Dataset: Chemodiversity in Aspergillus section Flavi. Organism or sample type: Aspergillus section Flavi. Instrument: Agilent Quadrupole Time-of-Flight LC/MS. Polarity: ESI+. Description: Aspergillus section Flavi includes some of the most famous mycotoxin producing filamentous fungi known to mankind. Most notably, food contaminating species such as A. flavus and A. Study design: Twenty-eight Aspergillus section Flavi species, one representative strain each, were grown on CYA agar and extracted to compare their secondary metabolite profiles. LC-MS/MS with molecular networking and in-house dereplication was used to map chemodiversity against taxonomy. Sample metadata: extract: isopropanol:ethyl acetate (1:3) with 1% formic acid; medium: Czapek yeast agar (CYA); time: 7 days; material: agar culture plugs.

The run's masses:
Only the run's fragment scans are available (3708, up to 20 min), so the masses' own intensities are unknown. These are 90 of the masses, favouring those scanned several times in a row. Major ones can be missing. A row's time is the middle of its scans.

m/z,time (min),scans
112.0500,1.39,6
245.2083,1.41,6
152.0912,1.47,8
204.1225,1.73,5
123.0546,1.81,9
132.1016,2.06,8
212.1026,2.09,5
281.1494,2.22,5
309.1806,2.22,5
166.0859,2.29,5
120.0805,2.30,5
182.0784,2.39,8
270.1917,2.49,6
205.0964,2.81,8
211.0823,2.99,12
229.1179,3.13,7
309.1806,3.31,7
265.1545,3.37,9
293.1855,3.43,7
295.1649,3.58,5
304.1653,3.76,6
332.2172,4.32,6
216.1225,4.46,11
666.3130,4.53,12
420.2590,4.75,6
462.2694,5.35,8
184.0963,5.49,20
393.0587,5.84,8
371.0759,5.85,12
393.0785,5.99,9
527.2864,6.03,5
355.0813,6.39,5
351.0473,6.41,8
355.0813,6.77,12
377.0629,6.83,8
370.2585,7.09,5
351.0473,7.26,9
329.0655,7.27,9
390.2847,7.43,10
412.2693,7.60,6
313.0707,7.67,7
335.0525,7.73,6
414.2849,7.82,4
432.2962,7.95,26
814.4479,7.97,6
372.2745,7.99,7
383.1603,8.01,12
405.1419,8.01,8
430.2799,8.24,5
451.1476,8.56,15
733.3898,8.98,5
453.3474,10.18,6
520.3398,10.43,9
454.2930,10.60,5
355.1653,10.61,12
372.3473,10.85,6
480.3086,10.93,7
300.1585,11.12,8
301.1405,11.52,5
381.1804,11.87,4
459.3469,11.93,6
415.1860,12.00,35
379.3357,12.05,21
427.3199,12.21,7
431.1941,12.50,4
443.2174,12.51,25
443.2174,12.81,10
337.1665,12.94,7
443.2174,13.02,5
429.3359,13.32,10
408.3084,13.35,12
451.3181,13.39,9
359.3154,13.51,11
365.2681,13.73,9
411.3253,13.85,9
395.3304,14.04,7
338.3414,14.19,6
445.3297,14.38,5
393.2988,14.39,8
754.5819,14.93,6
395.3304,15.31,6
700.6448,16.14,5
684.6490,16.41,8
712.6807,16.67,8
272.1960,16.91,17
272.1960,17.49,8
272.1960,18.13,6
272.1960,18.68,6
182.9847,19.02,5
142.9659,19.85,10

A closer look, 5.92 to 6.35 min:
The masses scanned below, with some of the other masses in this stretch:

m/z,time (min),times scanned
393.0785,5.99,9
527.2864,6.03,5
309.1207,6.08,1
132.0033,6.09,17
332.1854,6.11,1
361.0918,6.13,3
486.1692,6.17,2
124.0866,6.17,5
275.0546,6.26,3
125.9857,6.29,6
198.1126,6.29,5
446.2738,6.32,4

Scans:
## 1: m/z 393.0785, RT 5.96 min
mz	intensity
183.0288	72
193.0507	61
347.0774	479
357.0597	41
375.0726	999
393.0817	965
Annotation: The ion is C18H17O10+. A better scan would help confirm this.

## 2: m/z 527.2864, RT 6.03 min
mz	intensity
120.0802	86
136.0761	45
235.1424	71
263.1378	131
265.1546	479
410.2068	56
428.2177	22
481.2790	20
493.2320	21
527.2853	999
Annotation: Ion C28H39N4O6+, likely [M+H]+ of C28H38N4O6; structure open.
Chance of each structure for C28H38N4O6 [M+H]+: CC(C)C(N)C(=O)NC(Cc1ccc(O)cc1)C(=O)NC(Cc1ccccc1)C(=O)NC(C(=O)O)C(C)C (in silico): 0.18 | other: 0.82
Annotated peaks: 120.0802: C8H10N+ | 136.0761: C8H10NO+ | 235.1424: C13H19N2O2+ | 263.1378: C14H19N2O3+ | 265.1546: C14H21N2O3+ | 410.2068: C23H28N3O4+ (loss of C5H11NO2) | 428.2177: C23H30N3O5+ (loss of C5H9NO) | 481.2790: C27H37N4O4+ (loss of CH2O2) | 527.2853: C28H39N4O6+ (precursor)

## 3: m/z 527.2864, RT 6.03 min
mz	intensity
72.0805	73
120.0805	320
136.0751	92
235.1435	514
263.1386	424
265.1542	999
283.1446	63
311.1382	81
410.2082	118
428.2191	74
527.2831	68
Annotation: Ion C28H39N4O6+, likely [M+H]+ of C28H38N4O6; structure open. Class: Polypeptides.
Chance of each structure for C28H38N4O6 [M+H]+: CC(C)C(N)C(=O)NC(Cc1ccc(O)cc1)C(=O)NC(Cc1ccccc1)C(=O)NC(C(=O)O)C(C)C (in silico): 0.19 | other: 0.81
Annotated peaks: 72.0805: C4H10N+ | 120.0805: C8H10N+ | 136.0751: C8H10NO+ | 235.1435: C13H19N2O2+ | 263.1386: C14H19N2O3+ | 265.1542: C14H21N2O3+ | 283.1446: C17H19N2O2+ | 311.1382: C18H19N2O3+ | 527.2831: C28H39N4O6+ (precursor)

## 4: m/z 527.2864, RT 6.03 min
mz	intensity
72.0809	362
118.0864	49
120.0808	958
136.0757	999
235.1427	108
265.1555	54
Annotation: The ion is C28H39N4O6+.
Annotated peaks: 72.0809: C4H10N+ | 118.0864: C5H12NO2+ | 120.0808: C8H10N+ | 136.0757: C8H10NO+ | 235.1427: C13H19N2O2+ | 265.1555: C14H21N2O3+

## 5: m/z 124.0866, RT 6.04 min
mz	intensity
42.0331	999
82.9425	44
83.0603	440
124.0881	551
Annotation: The ion is C6H10N3+.
Annotated peaks: 42.0331: C2H4N+ (loss of C4H6N2) | 83.0603: C4H7N2+ (loss of C2H3N) | 124.0881: C6H10N3+ (precursor)

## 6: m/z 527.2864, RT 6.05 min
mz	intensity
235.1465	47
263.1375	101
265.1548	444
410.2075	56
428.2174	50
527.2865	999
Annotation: Ion C28H39N4O6+, likely [M+H]+ of C28H38N4O6; structure open.
Chance of each structure for C28H38N4O6 [M+H]+: CC(C)C(N)C(=O)NC(Cc1ccc(O)cc1)C(=O)NC(Cc1ccccc1)C(=O)NC(C(=O)O)C(C)C (in silico): 0.18 | other: 0.82
Annotated peaks: 235.1465: C18H19+ | 263.1375: C14H19N2O3+ | 265.1548: C14H21N2O3+ | 410.2075: C23H28N3O4+ (loss of C5H11NO2) | 428.2174: C23H30N3O5+ (loss of C5H9NO) | 527.2865: C28H39N4O6+ (precursor)

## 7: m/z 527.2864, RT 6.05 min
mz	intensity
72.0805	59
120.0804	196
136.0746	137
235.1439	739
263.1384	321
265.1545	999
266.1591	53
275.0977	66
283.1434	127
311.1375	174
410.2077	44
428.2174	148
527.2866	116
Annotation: Ion C28H39N4O6+, likely [M+H]+ of C28H38N4O6; structure open. Class: Polypeptides.
Chance of each structure for C28H38N4O6 [M+H]+: CC(C)C(N)C(=O)NC(Cc1ccc(O)cc1)C(=O)NC(Cc1ccccc1)C(=O)NC(C(=O)O)C(C)C (in silico): 0.19 | other: 0.81
Annotated peaks: 72.0805: C4H10N+ | 120.0804: C8H10N+ | 136.0746: C8H10NO+ | 235.1439: C13H19N2O2+ | 263.1384: C14H19N2O3+ | 265.1545: C14H21N2O3+ | 275.0977: C9H15N4O6+ | 283.1434: C17H19N2O2+ | 311.1375: C18H19N2O3+ | 410.2077: C23H28N3O4+ (loss of C5H11NO2) | 428.2174: C23H30N3O5+ (loss of C5H9NO) | 527.2866: C28H39N4O6+ (precursor)

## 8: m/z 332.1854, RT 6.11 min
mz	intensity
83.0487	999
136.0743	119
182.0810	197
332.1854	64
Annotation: The ion is C19H26NO4+.
Annotated peaks: 83.0487: C5H7O+ | 136.0743: C8H10NO+ (loss of C11H16O3) | 182.0810: C9H12NO3+ (loss of C10H14O) | 332.1854: C19H26NO4+ (precursor)

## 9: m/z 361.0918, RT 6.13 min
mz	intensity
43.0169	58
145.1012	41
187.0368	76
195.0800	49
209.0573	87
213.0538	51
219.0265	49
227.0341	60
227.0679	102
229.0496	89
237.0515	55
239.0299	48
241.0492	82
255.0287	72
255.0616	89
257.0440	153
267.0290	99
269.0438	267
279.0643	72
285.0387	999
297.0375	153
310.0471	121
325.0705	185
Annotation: [M+H]+ of C18H16O8; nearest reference OCC=C(CO)c1c(O)cc2c(O)c3cc(O)cc(O)c3c(O)c2c1O, or a close isomer.
Annotated peaks: 227.0341: C13H7O4+ (loss of C5H10O4) | 229.0496: C13H9O4+ (loss of C5H8O4) | 241.0492: C14H9O4+ (loss of C4H8O4) | 257.0440: C14H9O5+ (loss of C4H8O3) | 269.0438: C15H9O5+ (loss of C3H8O3) | 279.0643: C17H11O4+ | 285.0387: C15H9O6+ (loss of C3H8O2) | 297.0375: C16H9O6+ | 310.0471: C17H10O6+• | 325.0705: C18H13O6+ (loss of 2 H2O)

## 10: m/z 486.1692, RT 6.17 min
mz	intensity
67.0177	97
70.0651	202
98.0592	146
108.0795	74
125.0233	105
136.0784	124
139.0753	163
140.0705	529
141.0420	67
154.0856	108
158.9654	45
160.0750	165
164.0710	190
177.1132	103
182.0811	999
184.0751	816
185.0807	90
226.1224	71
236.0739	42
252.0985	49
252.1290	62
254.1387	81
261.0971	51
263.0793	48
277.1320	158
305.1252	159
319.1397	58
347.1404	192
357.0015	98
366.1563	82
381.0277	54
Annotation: Tentative formulas, best first: C24H28N3O6S+, score 0.08. By mass alone: 140.0705 C7H10NO2+, 125.0233 C6H5O3+, 70.0651 C4H8N+. Possible markers: 70.0651 (proline immonium).

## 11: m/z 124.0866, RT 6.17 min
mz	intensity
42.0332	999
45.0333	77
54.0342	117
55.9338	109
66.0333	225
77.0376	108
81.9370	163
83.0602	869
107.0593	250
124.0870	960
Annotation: The ion is C6H10N3+.
Annotated peaks: 42.0332: C2H4N+ (loss of C4H6N2) | 54.0342: C3H4N+ (loss of C3H6N2) | 66.0333: C4H4N+ (loss of C2H6N2) | 83.0602: C4H7N2+ (loss of C2H3N) | 107.0593: C6H7N2+ (loss of NH3) | 124.0870: C6H10N3+ (precursor)

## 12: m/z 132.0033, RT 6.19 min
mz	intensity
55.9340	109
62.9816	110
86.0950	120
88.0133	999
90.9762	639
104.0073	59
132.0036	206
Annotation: Reads as inorganic or metal-containing ion. A better scan would help confirm this.

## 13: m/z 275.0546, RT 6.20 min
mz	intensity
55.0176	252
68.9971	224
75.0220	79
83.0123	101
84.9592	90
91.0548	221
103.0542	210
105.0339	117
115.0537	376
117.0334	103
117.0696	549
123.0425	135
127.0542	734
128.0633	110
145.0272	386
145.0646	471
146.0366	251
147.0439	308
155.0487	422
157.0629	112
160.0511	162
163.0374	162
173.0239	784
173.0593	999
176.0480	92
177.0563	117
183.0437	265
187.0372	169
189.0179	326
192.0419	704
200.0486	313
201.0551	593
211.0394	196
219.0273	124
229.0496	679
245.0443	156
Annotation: Tentatively Parasperone A, O=c1cc(CO)oc2cc3cc(O)cc(O)c3c(O)c12 (C14H10O6, [M+H]+).
Chance of each structure for C14H10O6 [M+H]+: Parasperone A, O=c1cc(CO)oc2cc3cc(O)cc(O)c3c(O)c12: 0.55 | other: 0.45
Annotated peaks: 55.0176: C3H3O+ | 68.9971: C3HO2+ | 83.0123: C4H3O2+ (loss of C10H8O4) | 91.0548: C7H7+ (loss of C7H4O6) | 103.0542: C8H7+ (loss of C6H4O6) | 105.0339: C7H5O+ (loss of C7H6O5) | 115.0537: C9H7+ (loss of C5H4O6) | 117.0334: C8H5O+ (loss of C6H6O5) | 127.0542: C10H7+ (loss of C4H4O6) | 145.0272: C9H5O2+ (loss of C5H6O4) | 145.0646: C10H9O+ (loss of C4H2O5) | 146.0366: C9H6O2+• | 147.0439: C9H7O2+ (loss of C5H4O4) | 155.0487: C11H7O+ (loss of C3H4O5) | 160.0511: C10H8O2+• | 173.0593: C11H9O2+ (loss of C3H2O4) | 183.0437: C12H7O2+ (loss of C2H4O4) | 192.0419: C10H8O4+• | 201.0551: C12H9O3+ (loss of C2H2O3) | 211.0394: C13H7O3+ (loss of CH2O2 + H2O) | 219.0273: C11H7O5+ (loss of C3H4O) | 229.0496: C13H9O4+ (loss of CH2O2) | 245.0443: C13H9O5+ (loss of CH2O)

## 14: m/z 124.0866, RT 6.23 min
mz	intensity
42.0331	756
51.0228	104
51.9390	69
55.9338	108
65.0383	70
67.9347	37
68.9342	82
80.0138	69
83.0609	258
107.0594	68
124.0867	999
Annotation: The ion is C6H10N3+.
Annotated peaks: 42.0331: C2H4N+ (loss of C4H6N2) | 51.0228: C4H3+ (loss of C2H7N3) | 65.0383: C5H5+ (loss of CH5N3) | 83.0609: C4H7N2+ (loss of C2H3N) | 107.0594: C6H7N2+ (loss of NH3) | 124.0867: C6H10N3+ (precursor)

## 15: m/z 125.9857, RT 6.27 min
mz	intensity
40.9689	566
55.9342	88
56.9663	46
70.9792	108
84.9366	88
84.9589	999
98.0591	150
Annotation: Reads as inorganic or metal-containing ion.

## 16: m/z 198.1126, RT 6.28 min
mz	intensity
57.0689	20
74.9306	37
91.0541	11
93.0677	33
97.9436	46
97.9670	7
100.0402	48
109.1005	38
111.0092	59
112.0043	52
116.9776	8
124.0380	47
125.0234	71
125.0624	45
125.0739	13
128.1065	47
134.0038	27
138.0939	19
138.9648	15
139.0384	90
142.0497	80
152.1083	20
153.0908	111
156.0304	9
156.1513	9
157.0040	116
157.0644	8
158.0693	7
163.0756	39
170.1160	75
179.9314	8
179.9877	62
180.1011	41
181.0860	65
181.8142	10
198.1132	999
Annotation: Ion formula probably C10H16NO3+.

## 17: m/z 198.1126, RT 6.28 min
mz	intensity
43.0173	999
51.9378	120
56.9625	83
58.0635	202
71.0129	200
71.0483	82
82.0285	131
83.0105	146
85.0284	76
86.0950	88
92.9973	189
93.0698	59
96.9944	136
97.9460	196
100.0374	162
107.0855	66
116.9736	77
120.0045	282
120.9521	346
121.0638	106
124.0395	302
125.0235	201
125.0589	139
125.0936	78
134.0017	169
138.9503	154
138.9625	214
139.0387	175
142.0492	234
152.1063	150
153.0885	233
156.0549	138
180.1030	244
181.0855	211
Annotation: The ion is C10H16NO3+.
Annotated peaks: 43.0173: C2H3O+ (loss of C8H13NO2) | 71.0129: C3H3O2+ (loss of C7H13NO) | 71.0483: C4H7O+ (loss of C6H9NO2) | 82.0285: C4H4NO+ (loss of C6H12O2) | 85.0284: C4H5O2+ (loss of C6H11NO) | 93.0698: C7H9+ (loss of C3H7NO3) | 107.0855: C8H11+ (loss of C2H5NO3) | 121.0638: C8H9O+ (loss of C2H7NO2) | 124.0395: C6H6NO2+ (loss of C4H10O) | 125.0235: C6H5O3+ (loss of C4H11N) | 125.0589: C7H9O2+ (loss of C3H7NO) | 139.0387: C7H7O3+ (loss of C3H9N) | 142.0492: C6H8NO3+ (loss of C4H8) | 152.1063: C9H14NO+ (loss of CH2O2) | 181.0855: C10H13O3+ (loss of NH3)

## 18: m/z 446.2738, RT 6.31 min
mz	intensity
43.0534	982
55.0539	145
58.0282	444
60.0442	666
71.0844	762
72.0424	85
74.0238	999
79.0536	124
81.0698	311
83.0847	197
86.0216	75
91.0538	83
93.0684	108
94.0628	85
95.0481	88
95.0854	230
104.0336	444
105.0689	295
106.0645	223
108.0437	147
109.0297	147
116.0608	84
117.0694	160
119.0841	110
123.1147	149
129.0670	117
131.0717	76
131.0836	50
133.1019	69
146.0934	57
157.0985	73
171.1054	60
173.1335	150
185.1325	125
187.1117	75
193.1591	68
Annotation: Ion formula probably C22H40NO8+.
Annotated peaks: 43.0534: C3H7+ | 55.0539: C4H7+ | 58.0282: C2H4NO+ | 60.0442: C2H6NO+ | 71.0844: C5H11+ | 74.0238: C2H4NO2+ | 79.0536: C6H7+ | 81.0698: C6H9+ | 83.0847: C6H11+ | 91.0538: C7H7+ | 95.0481: C6H7O+ | 95.0854: C7H11+ | 104.0336: C3H6NO3+ | 105.0689: C8H9+ | 106.0645: C7H8N+ | 108.0437: C6H6NO+ | 117.0694: C9H9+ | 133.1019: C10H13+ | 185.1325: C14H17+ | 187.1117: C13H15O+ | 193.1591: C13H21O+

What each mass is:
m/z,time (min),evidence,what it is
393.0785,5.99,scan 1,probably C18H17O10+
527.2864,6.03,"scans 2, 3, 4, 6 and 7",probably C28H38N4O6 [M+H]+
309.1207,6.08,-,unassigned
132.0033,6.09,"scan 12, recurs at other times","probably an inorganic or metal-containing ion (perhaps background, or a peak's tail)"
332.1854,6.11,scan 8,C19H26NO4+
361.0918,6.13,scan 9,"tentatively OCC=C(CO)c1c(O)cc2c(O)c3cc(O)cc(O)c3c(O)c2c1O or an isomer, C18H16O8 [M+H]+"
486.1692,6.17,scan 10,unassigned
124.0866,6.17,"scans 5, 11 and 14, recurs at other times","C6H10N3+ (perhaps background, or a peak's tail)"
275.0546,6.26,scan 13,"tentatively Parasperone A, C14H10O6 [M+H]+"
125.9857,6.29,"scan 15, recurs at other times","probably an inorganic or metal-containing ion (perhaps background, or a peak's tail)"
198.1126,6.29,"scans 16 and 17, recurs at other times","tentatively C10H16NO3+ (perhaps background, or a peak's tail)"
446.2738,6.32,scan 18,tentatively C22H40NO8+